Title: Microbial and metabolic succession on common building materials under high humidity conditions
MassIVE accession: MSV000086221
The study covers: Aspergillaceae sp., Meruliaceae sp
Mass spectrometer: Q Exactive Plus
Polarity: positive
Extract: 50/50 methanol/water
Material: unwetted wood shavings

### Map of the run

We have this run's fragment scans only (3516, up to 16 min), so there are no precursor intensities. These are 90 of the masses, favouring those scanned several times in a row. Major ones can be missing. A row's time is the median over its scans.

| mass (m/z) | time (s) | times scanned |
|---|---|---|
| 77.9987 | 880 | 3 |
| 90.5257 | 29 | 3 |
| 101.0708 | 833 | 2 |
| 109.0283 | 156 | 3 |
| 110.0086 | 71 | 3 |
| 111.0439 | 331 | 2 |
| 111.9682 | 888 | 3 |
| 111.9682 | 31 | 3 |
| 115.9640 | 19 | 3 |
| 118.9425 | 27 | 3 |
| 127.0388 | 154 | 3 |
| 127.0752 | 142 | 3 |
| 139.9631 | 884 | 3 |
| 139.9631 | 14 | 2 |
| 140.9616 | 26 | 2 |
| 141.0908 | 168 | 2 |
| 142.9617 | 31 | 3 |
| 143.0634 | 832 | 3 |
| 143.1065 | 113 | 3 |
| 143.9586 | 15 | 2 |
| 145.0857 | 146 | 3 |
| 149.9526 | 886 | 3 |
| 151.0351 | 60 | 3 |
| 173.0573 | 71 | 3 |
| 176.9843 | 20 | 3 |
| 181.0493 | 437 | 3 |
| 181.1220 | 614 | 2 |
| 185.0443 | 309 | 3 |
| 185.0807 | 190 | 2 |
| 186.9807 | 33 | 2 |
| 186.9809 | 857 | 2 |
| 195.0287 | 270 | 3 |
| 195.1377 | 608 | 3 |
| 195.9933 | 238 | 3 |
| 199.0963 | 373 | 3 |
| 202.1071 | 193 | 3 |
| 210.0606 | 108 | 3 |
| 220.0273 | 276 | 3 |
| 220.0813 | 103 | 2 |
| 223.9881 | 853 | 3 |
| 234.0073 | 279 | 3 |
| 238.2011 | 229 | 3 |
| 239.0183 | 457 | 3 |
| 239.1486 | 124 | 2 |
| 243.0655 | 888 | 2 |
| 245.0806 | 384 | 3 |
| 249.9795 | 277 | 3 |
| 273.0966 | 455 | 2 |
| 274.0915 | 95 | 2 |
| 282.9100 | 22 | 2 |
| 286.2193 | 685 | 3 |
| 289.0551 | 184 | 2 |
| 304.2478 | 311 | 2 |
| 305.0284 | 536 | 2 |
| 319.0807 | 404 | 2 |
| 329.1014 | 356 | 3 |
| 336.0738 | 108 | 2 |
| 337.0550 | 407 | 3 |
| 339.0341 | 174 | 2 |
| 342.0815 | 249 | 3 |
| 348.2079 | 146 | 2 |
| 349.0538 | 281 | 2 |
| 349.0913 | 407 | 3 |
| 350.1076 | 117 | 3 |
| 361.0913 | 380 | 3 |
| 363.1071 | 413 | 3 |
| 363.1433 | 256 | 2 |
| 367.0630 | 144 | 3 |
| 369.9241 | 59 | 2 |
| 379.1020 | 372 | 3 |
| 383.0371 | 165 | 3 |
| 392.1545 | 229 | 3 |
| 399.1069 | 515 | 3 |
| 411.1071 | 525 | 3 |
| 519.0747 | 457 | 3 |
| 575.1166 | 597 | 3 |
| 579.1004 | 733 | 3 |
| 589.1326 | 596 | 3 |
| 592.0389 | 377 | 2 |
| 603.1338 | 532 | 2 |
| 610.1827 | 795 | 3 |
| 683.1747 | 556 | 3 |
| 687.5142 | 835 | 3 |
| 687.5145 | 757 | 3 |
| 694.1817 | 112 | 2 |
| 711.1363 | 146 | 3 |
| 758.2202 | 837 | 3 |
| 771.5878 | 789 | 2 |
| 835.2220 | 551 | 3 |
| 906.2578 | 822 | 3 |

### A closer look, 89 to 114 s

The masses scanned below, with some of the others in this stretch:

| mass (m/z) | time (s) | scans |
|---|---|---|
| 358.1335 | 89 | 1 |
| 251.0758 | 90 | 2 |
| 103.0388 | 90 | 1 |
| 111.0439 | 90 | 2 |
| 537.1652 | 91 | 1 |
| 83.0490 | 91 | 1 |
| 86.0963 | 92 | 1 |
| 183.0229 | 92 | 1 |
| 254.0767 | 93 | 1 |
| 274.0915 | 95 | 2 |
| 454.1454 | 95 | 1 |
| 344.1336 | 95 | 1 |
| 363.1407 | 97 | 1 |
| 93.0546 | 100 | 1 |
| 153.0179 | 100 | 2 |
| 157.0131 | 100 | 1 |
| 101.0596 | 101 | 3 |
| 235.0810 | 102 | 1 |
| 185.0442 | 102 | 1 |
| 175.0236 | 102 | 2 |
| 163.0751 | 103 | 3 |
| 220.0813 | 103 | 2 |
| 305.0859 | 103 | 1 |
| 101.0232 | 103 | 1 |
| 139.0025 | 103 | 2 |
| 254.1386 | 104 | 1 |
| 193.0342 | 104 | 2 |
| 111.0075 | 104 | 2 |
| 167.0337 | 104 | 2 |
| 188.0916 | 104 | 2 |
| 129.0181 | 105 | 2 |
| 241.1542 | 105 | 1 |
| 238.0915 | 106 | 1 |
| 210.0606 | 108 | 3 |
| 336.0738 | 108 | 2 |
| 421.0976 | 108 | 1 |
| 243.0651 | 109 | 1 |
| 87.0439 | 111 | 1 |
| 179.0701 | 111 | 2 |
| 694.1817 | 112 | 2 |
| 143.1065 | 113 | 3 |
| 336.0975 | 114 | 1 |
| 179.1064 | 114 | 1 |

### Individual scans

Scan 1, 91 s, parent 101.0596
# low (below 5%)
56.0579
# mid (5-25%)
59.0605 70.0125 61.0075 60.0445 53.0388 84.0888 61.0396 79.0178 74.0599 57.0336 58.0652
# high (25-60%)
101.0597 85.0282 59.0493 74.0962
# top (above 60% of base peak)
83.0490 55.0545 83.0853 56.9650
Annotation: Ion C5H9O2+, likely [M+H]+ of C5H8O2; structure open. (p = 0.95).
Peak assignments: 53.0388 C4H5+ (loss of CH4O2); 55.0545 C4H7+ (loss of CH2O2); 57.0336 C3H5O+ (loss of C2H4O); 59.0493 C3H7O+ (loss of C2H2O); 83.0490 C5H7O+ (loss of H2O); 85.0282 C4H5O2+ (loss of CH4); 101.0597 C5H9O2+ (precursor)
Ranked candidates for C5H8O2 [M+H]+: Acetylacetone, CC(=O)CC(C)=O (0.25); 4-Oxopentanal, CC(=O)CCC=O (0.11); Glutaraldehyde, O=CCCCC=O (0.07); 5-valerolactone, O=C1CCCCO1 (0.06); other (0.51)

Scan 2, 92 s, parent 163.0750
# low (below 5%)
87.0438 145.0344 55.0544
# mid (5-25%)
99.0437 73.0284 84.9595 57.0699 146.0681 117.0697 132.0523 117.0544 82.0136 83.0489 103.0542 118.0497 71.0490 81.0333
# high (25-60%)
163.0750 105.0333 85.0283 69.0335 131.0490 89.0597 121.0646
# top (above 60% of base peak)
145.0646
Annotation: The ion is C10H11O2+. (p = 1.00).
Peak assignments: 55.0544 C4H7+ (loss of C6H4O2); 69.0335 C4H5O+ (loss of C6H6O); 71.0490 C4H7O+ (loss of C6H4O); 73.0284 C3H5O2+ (loss of C7H6); 81.0333 C5H5O+ (loss of C5H6O); 83.0489 C5H7O+ (loss of C5H4O); 85.0283 C4H5O2+ (loss of C6H6); 87.0438 C4H7O2+ (loss of C6H4); 99.0437 C5H7O2+ (loss of C5H4); 103.0542 C8H7+ (loss of C2H4O2); 105.0333 C7H5O+ (loss of C3H6O); 117.0697 C9H9+ (loss of CH2O2); 121.0646 C8H9O+ (loss of C2H2O); 131.0490 C9H7O+ (loss of CH4O); 145.0646 C10H9O+ (loss of H2O); 163.0750 C10H11O2+ (precursor)

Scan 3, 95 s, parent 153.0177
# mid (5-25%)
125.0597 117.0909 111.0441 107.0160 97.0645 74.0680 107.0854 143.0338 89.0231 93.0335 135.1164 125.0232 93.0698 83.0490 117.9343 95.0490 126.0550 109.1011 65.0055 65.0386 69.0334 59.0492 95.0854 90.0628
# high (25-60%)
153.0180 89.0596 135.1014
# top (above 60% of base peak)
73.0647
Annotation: Ion formula probably C7H5O4+. Much of the strong signal is not assigned to this ion.

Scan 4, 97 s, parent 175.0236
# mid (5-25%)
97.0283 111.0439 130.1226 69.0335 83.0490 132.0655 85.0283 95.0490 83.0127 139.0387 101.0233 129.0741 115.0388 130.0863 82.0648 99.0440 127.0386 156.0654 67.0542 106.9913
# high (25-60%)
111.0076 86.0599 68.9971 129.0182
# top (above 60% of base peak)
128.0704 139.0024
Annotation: The ion is C6H7O6+. (p = 0.99).
Peak assignments: 68.9971 C3HO2+ (loss of C3H6O4); 69.0335 C4H5O+ (loss of C2H2O5); 83.0127 C4H3O2+ (loss of C2H4O4); 85.0283 C4H5O2+ (loss of C2H2O4); 97.0283 C5H5O2+ (loss of CH2O4); 101.0233 C4H5O3+ (loss of C2H2O3); 111.0076 C5H3O3+ (loss of CH2O2 + H2O); 129.0182 C5H5O4+ (loss of CH2O2)

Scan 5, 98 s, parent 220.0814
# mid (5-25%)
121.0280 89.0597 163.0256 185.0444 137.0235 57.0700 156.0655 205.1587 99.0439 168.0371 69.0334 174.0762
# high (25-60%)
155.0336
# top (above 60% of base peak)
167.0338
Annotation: Ion C8H14NO6+, likely [M+NH4]+ of C8H10O6; structure open. (p = 0.96).
Peak assignments: 57.0700 C4H9+ (loss of C4H5NO6); 69.0334 C4H5O+ (loss of C4H9NO5); 89.0597 C4H9O2+ (loss of C4H5NO4); 99.0439 C5H7O2+ (loss of C3H7NO4); 121.0280 C7H5O2+; 137.0235 C7H5O3+; 155.0336 C7H7O4+; 156.0655 C7H10NO3+ (loss of CH2O2 + H2O); 167.0338 C8H7O4+ (loss of 2 H2O + NH3); 174.0762 C7H12NO4+ (loss of CH2O2); 185.0444 C8H9O5+ (loss of H2O + NH3)
Ranked candidates for C8H10O6 [M+NH4]+: 5-(1,2,3-trihydroxypropyl)furan-2-carboxylic acid, O=C(O)c1ccc(C(O)C(O)CO)o1 (0.48); 6-(1,2-dihydroxyethyl)oxepane-3,4,5-trione, O=C1COCC(C(O)CO)C(=O)C1=O (0.10); O=C1C=C2C(O)C(CO)OC(O)C2O1 (0.06); other (0.36)

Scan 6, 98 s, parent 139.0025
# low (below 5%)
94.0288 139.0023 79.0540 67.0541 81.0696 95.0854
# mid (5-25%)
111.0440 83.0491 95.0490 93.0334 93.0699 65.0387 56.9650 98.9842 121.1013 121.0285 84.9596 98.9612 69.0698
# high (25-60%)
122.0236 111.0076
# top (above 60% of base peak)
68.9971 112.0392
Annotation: The ion is C6H3O4+. Much of the strong signal is not assigned to this ion.

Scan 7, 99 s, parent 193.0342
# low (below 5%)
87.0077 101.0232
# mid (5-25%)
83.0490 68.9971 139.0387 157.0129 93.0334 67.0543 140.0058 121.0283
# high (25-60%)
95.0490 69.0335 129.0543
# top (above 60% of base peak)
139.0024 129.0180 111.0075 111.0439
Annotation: Ion C6H9O7+, likely [M+H]+ of C6H8O7; structure open. (p = 0.96).
Peak assignments: 68.9971 C3HO2+ (loss of C3H8O5); 69.0335 C4H5O+ (loss of C2H4O6); 87.0077 C3H3O3+ (loss of C3H6O4); 101.0232 C4H5O3+ (loss of C2H4O4); 111.0075 C5H3O3+; 129.0180 C5H5O4+ (loss of CH2O2 + H2O); 157.0129 C6H5O5+ (loss of 2 H2O)
Ranked candidates for C6H8O7 [M+H]+: Citric acid, O=C(O)CC(O)(CC(=O)O)C(=O)O (0.47); 2-(dioxiran-3-ylmethyl)-2-hydroxybutanedioic acid, O=C(O)CC(O)(CC1OO1)C(=O)O (0.06); 2-[(3R)-3,5,5-trihydroxy-2-oxooxolan-3-yl]acetic acid, O=C(O)CC1(O)CC(O)(O)OC1=O (0.03); other (0.44)

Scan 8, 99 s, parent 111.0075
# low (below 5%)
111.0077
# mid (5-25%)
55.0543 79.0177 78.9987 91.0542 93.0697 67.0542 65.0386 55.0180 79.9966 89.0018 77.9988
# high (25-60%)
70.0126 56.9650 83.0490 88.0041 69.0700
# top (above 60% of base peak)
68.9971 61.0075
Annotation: The ion is C5H3O3+. May be an in-source fragment.

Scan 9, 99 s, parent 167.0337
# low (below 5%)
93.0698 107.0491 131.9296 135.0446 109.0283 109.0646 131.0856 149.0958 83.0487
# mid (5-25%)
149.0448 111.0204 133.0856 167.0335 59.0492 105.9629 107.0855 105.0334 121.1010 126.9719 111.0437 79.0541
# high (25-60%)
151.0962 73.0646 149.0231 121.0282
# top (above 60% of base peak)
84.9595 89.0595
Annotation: Ion formula probably C8H7O4+. May be an in-source fragment. Much of the strong signal is not assigned to this ion.

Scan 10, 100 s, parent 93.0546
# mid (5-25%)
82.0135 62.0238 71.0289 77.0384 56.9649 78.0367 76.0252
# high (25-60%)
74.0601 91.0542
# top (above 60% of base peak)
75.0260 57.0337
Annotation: The ion is C3H9O3+. Much of the strong signal is not assigned to this ion.

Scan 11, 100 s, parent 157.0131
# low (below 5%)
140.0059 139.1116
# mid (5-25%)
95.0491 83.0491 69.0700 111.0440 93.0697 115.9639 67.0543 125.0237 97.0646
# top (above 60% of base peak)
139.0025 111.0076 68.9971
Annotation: Comes out with scan 7, and together they fit one molecule, C6H8O7, as [M+H]+ there and [M+H-2H2O]+ here. The ion is then C6H5O5+.
Peak assignments: 68.9971 C3HO2+ (loss of C3H4O3); 111.0076 C5H3O3+ (loss of CH2O2)
Ranked candidates for C6H4O5 [M+H]+: 2-hydroxy-6-oxopyran-4-carboxylic acid, O=C(O)c1cc(O)oc(=O)c1 (0.05); 2,5-Furandicarboxylic acid, O=C(O)c1ccc(C(=O)O)o1 (0.05); 4-hydroxy-6-oxopyran-3-carboxylic acid, O=C(O)c1coc(=O)cc1O (0.05); 4-hydroxy-6-oxopyran-2-carboxylic acid, O=C(O)c1cc(O)cc(=O)o1 (0.05); other (0.80)

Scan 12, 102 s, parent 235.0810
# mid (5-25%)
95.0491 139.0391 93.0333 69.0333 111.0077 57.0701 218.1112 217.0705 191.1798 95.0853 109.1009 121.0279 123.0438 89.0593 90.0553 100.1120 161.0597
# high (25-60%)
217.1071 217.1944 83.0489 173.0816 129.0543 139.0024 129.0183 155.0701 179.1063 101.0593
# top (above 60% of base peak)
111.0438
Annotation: Ion formula probably C9H15O7+. (p = 0.82).
Peak assignments: 57.0701 C4H9+ (loss of C5H6O7); 69.0333 C4H5O+ (loss of C5H10O6); 83.0489 C5H7O+ (loss of C4H8O6); 89.0593 C4H9O2+ (loss of C5H6O5); 93.0333 C6H5O+; 95.0491 C6H7O+ (loss of C3H8O6); 95.0853 C7H11+ (loss of C2H4O7); 101.0593 C5H9O2+ (loss of C4H6O5); 111.0077 C5H3O3+; 111.0438 C6H7O2+ (loss of C3H8O5); 121.0279 C7H5O2+; 123.0438 C7H7O2+; 129.0183 C5H5O4+ (loss of C4H10O3); 129.0543 C6H9O3+ (loss of C3H6O4); 139.0391 C7H7O3+; 155.0701 C8H11O3+ (loss of CH4O4); 217.0705 C9H13O6+ (loss of H2O)

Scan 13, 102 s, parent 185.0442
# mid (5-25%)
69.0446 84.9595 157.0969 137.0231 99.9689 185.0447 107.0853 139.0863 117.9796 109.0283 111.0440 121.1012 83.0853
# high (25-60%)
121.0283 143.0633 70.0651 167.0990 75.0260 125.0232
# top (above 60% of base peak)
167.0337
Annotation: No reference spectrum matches. No confident formula. Losses from the precursor: H2O to 167.0337, C2H4O2 to 125.0232, CH2O2 + H2O to 121.0283. Small ions: 125.0232 C6H5O3+, 111.0440 C6H7O2+, 109.0283 C6H5O2+, 69.0446 C3H5N2+.

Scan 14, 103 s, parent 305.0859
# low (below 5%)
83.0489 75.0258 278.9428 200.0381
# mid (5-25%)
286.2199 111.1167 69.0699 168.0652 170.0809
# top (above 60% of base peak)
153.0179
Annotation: Ion formula probably C12H17O9+. This ion alone may not settle the call. (p = 0.69).
Peak assignments: 69.0699 C5H9+; 83.0489 C5H7O+; 111.1167 C8H15+ (loss of C4H2O9); 153.0179 C7H5O4+ (loss of C5H12O5)

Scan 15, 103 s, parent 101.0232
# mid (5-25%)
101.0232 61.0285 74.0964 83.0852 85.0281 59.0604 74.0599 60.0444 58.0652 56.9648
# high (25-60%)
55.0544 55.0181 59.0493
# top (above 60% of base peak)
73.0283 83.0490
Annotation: Ion C4H5O3+, likely [M+H]+ of C4H4O3; structure open.

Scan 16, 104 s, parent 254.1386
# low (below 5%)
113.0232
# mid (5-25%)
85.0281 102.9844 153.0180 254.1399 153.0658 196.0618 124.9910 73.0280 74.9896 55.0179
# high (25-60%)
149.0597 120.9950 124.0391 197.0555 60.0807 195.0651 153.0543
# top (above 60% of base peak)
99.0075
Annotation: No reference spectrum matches. No confident formula. Losses from the precursor: C3H9N to 195.0651. Small ions: 153.0543 C8H9O3+, 124.0391 C6H6NO2+, 99.0075 C4H3O3+, 85.0281 C4H5O2+, 73.0280 C3H5O2+, 60.0807 C3H10N+, 55.0179 C3H3O+. Possible markers: 85.0281 (the acylcarnitine marker).

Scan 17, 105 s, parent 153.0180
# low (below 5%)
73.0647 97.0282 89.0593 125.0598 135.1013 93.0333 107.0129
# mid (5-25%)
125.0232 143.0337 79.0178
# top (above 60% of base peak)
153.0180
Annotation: [M+H-H2O]+ of C7H6O5, probably Gallic acid, O=C(O)c1cc(O)c(O)c(O)c1. (p = 0.73).
Peak assignments: 79.0178 C5H3O+ (loss of C2H2O3); 97.0282 C5H5O2+ (loss of C2O2); 125.0232 C6H5O3+ (loss of CO); 153.0180 C7H5O4+ (precursor)
Ranked candidates for C7H6O5 [M+H-H2O]+: Gallic acid, O=C(O)c1cc(O)c(O)c(O)c1 (0.73); other (0.27)

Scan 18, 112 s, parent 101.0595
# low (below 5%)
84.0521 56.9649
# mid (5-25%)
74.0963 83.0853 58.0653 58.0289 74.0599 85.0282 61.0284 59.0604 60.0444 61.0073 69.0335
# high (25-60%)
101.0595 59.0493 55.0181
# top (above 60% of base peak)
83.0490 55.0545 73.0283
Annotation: The ion is C5H9O2+. May be an in-source fragment. (p = 1.00).
Peak assignments: 55.0181 C3H3O+ (loss of C2H6O); 55.0545 C4H7+ (loss of CH2O2); 59.0493 C3H7O+ (loss of C2H2O); 61.0284 C2H5O2+ (loss of C3H4); 69.0335 C4H5O+ (loss of CH4O); 73.0283 C3H5O2+ (loss of C2H4); 83.0490 C5H7O+ (loss of H2O); 85.0282 C4H5O2+ (loss of CH4); 101.0595 C5H9O2+ (precursor)

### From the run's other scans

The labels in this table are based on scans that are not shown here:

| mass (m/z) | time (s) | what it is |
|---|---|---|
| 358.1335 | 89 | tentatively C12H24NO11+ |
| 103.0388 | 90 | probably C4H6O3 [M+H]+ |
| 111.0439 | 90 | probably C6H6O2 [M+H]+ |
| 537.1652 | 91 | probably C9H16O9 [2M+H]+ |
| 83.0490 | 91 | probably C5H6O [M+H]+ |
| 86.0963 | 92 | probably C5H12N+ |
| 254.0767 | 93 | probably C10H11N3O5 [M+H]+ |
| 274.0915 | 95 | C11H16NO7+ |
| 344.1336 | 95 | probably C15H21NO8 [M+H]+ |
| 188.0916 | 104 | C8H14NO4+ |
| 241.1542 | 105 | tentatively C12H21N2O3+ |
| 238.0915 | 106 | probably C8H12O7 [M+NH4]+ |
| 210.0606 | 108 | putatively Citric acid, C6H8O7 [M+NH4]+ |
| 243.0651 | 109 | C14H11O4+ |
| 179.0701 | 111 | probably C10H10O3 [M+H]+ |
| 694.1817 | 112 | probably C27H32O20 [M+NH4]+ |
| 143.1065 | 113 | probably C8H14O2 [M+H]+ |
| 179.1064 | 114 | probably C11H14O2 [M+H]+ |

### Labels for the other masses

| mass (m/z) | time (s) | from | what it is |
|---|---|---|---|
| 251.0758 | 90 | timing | probably [M+H-H2O]+ of the molecule that gives 537.1652 (C9H16O9) |
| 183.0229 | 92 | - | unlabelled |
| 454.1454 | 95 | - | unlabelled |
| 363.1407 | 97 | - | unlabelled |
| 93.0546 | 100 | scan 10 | probably C3H9O3+ (the spectrum may be mixed) |
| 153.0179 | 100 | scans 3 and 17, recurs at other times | likely Gallic acid, C7H6O5 [M+H-H2O]+ (perhaps background, or a peak's tail) |
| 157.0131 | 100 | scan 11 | probably C6H4O5 [M+H]+ |
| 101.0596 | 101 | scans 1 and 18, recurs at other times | probably C5H8O2 [M+H]+ (perhaps background, or a peak's tail) |
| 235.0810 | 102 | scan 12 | tentatively C9H15O7+ |
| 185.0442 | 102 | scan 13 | unlabelled |
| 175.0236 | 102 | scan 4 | C6H7O6+ |
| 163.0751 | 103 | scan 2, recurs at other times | C10H11O2+ (perhaps background, or a peak's tail) |
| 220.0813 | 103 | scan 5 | probably C8H10O6 [M+NH4]+ |
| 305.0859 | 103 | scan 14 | tentatively C12H17O9+ |
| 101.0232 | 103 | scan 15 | probably C4H4O3 [M+H]+ |
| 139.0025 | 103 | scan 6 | probably C6H3O4+ (the spectrum may be mixed) |
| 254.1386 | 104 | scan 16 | unlabelled |
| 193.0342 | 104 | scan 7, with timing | probably [M+H]+ of the molecule that gives 210.0606 (putatively Citric acid) |
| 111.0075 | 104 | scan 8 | probably C5H3O3+ |
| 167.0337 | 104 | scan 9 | tentatively C8H7O4+ (the spectrum may be mixed) |
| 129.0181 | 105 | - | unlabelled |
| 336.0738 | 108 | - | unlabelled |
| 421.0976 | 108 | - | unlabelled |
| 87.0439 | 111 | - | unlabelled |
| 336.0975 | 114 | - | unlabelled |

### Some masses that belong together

- At 91 s, 2 masses probably come from one molecule, C9H16O9: 537.1652 [2M+H]+ and 251.0758 [M+H-H2O]+.
- At 108 s, 2 masses probably come from one molecule, putatively Citric acid (C6H8O7): 210.0606 [M+NH4]+ and 193.0342 [M+H]+.